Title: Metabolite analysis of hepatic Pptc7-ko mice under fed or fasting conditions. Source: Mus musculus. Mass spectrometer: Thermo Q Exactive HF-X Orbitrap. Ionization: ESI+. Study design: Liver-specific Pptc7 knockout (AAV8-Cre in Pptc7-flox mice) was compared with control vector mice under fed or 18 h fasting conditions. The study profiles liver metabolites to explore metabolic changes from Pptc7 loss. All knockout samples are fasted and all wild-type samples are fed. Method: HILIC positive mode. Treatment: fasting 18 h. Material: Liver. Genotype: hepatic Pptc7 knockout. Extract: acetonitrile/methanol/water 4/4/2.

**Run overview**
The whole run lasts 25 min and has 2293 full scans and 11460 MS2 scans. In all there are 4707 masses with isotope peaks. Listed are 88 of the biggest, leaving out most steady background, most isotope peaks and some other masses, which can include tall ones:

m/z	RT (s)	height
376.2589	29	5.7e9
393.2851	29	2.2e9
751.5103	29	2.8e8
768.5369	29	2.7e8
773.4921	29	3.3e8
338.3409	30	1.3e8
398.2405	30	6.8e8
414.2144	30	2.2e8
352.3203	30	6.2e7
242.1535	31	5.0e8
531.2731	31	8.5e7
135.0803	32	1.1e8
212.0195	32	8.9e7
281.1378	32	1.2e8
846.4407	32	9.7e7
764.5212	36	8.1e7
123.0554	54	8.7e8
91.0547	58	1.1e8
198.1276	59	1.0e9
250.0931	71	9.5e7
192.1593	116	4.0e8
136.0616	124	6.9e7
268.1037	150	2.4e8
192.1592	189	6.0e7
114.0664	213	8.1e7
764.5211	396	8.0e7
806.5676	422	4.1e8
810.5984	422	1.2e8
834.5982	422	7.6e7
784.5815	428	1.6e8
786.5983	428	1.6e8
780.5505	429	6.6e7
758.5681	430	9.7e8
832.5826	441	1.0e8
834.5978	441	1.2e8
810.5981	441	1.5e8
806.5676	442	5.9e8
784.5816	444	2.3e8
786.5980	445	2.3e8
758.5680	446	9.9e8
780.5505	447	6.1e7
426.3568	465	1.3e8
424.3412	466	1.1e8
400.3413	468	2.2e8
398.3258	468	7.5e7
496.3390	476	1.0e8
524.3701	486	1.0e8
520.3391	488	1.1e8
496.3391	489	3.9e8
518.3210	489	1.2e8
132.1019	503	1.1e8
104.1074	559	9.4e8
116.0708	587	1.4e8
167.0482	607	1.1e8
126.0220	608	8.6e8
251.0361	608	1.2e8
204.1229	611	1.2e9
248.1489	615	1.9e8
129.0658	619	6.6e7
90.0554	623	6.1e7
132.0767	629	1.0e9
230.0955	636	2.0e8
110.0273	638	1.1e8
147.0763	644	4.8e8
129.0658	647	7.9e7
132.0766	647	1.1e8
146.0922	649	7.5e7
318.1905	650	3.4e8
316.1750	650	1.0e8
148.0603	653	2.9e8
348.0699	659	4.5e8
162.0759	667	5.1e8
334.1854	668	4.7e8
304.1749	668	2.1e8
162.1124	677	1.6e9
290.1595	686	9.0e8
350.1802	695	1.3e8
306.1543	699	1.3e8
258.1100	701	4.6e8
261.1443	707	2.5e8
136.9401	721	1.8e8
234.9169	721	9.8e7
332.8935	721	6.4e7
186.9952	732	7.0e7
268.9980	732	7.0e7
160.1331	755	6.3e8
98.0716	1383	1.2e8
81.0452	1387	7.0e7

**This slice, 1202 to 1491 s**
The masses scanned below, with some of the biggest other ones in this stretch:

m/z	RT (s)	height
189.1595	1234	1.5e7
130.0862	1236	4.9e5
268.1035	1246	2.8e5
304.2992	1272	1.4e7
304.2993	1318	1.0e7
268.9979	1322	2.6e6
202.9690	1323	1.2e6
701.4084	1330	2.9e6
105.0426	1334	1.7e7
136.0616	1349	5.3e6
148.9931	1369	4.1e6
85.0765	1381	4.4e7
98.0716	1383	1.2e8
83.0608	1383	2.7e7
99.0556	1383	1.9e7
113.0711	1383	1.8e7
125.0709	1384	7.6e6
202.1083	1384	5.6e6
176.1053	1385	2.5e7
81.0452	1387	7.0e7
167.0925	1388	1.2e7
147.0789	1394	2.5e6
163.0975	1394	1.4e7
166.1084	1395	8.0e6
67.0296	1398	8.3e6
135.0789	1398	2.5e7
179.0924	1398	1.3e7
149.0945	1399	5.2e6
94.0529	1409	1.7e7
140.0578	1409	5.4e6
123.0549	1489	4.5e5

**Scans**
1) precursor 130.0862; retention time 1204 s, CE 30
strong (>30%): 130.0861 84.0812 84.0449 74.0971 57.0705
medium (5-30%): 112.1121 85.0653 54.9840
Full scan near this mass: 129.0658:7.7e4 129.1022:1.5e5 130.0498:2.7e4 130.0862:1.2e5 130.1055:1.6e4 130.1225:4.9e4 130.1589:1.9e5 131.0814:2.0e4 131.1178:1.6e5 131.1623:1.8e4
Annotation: C6H12NO2+; most likely C6H11NO2 as [M+H]+. No structure assigned.
Chance of each structure for C6H11NO2 [M+H]+:
Pipecolic acid, O=C(O)C1CCCCN1 (0.20)
cycloleucine, NC1(C(=O)O)CCCC1 (0.04)
2-imino-3-methylpentanoic acid, CCC(C)C(=N)C(=O)O (0.04)
N-(2-methylpropyl)-2-oxoacetamide, CC(C)CNC(=O)C=O (0.03)
other (0.69)

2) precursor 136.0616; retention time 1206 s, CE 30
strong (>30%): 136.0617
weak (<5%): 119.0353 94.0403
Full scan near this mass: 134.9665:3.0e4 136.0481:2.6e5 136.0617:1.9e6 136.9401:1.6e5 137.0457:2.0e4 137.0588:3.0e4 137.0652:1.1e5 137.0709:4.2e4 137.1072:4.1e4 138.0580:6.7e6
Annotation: Peaks explained: 119.0353 C5H3N4+, 94.0403 C4H4N3+. Ion formula C5H6N5+; adduct and structure open.

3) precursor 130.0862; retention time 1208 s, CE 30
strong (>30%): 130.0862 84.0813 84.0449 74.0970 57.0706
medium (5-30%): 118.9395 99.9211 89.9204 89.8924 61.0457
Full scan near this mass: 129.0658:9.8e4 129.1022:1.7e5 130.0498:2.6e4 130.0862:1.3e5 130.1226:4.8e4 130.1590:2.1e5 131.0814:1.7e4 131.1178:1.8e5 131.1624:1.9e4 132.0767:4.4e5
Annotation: C6H12NO2+; most likely C6H11NO2 as [M+H]+. No structure assigned.
Chance of each structure for C6H11NO2 [M+H]+:
Pipecolic acid, O=C(O)C1CCCCN1 (0.20)
cycloleucine, NC1(C(=O)O)CCCC1 (0.04)
2-imino-3-methylpentanoic acid, CCC(C)C(=N)C(=O)O (0.04)
N-(2-methylpropyl)-2-oxoacetamide, CC(C)CNC(=O)C=O (0.03)
other (0.69)

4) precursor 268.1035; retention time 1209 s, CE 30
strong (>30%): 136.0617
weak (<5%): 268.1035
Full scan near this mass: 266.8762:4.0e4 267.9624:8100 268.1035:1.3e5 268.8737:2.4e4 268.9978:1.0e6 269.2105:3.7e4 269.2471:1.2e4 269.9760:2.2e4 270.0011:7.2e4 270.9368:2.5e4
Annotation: Tentative composition C10H14N5O4+.
Chance of each structure for C10H13N5O4 [M+H]+:
2-(hydroxymethyl)-5-(2-imino-1H-purin-9-yl)oxolane-3,4-diol, N=c1nc2c(c[nH]1)ncn2C1OC(CO)C(O)C1O (0.11)
Adenosine, Nc1ncnc2c1ncn2C1OC(CO)C(O)C1O (0.07)
Nc1nncc2c1ncn2C1OC(CO)C(O)C1O (0.04)
2-(6-aminopurin-9-yl)-5-methoxyoxolane-3,4-diol, COC1OC(n2cnc3c(N)ncnc32)C(O)C1O (0.04)
other (0.74)

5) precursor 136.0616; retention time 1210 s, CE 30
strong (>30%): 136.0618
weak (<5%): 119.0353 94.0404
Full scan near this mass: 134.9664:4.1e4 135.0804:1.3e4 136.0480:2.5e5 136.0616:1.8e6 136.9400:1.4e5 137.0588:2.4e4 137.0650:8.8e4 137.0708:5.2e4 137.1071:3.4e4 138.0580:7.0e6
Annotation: Assigned ions: 119.0353 C5H3N4+, 94.0404 C4H4N3+. Ion formula C5H6N5+; adduct and structure open.

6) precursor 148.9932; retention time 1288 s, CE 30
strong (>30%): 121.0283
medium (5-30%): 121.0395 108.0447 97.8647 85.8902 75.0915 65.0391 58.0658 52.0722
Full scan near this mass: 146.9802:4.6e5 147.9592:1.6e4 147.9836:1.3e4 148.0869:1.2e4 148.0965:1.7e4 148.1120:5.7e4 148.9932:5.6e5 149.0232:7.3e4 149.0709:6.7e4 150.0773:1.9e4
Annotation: No annotation.

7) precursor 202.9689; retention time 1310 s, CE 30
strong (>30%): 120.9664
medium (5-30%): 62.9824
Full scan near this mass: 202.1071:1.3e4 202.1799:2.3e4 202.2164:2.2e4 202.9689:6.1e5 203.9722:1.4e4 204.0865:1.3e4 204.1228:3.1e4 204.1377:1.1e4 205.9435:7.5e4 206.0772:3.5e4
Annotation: Likely salt cluster ion: C2H6O6PNa2+.

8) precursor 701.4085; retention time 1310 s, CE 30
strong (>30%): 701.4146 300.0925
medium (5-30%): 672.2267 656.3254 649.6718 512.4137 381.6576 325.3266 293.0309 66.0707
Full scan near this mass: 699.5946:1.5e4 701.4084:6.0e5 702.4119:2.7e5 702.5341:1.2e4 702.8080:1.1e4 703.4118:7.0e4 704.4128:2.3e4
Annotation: Ion formula C42H63KO4P+; adduct and structure open. Another ion of the same compound would help confirm this. Some main peaks are unassigned, so the spectrum may be mixed.

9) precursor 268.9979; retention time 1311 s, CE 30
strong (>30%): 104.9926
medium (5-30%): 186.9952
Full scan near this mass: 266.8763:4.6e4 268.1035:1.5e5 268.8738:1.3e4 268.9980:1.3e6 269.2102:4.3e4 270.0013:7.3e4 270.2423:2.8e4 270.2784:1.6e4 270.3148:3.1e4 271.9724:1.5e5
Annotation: Likely salt cluster ion: C6H9O6Na4+. A better scan would help confirm this.

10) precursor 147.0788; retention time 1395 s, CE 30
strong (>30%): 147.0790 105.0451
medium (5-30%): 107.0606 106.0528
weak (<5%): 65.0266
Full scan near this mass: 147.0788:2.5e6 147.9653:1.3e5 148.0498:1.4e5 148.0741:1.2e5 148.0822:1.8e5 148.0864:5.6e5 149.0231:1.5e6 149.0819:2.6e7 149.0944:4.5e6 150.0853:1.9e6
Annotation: By mass alone: 107.0606 C6H7N2+, 105.0451 C6H5N2+.

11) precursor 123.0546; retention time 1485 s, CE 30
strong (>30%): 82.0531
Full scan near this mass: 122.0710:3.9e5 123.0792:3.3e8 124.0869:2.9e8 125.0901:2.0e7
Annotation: C6H7N2O+; most likely C6H6N2O as [M+H]+. No structure assigned. A better scan would help confirm this. The spectrum may be mixed.
Chance of each structure for C6H6N2O [M+H]+:
1H-1,4-diazocin-8-one, O=C1C=CC=NC=CN1 (0.05)
3-(1H-imidazol-2-yl)prop-1-en-1-one, O=C=CCc1ncc[nH]1 (0.04)
8aH-[1,3]oxazolo[3,2-c]pyrimidine, C1=CC2OC=CN2C=N1 (0.04)
other (0.87)

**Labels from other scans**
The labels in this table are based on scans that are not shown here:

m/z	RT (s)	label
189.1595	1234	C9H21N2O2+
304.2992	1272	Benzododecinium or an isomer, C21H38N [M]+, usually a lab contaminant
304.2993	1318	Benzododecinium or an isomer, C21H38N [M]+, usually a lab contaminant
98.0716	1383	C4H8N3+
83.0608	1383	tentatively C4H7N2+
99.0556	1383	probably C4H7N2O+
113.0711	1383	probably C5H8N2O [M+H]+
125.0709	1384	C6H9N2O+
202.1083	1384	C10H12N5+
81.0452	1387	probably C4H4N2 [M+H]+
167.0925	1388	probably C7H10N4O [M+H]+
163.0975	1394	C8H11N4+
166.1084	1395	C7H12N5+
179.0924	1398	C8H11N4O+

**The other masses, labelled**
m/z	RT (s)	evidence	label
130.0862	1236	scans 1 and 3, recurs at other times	probably C6H11NO2 [M+H]+ (perhaps background, or a peak's tail)
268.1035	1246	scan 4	tentatively C10H14N5O4+
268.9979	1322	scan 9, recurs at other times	probably a salt cluster ion (perhaps background, or a peak's tail)
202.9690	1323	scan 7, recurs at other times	probably a salt cluster ion (perhaps background, or a peak's tail)
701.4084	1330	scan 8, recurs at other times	probably C42H63KO4P+ (the spectrum may be mixed) (perhaps background, or a peak's tail)
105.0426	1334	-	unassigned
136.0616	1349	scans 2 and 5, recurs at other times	C5H6N5+ (perhaps background, or a peak's tail)
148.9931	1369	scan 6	unassigned
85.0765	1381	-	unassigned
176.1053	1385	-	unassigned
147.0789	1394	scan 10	unassigned
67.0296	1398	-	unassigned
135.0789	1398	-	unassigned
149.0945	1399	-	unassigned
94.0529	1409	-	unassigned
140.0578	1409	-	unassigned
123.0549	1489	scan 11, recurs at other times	probably C6H6N2O [M+H]+ (the spectrum may be mixed) (perhaps background, or a peak's tail)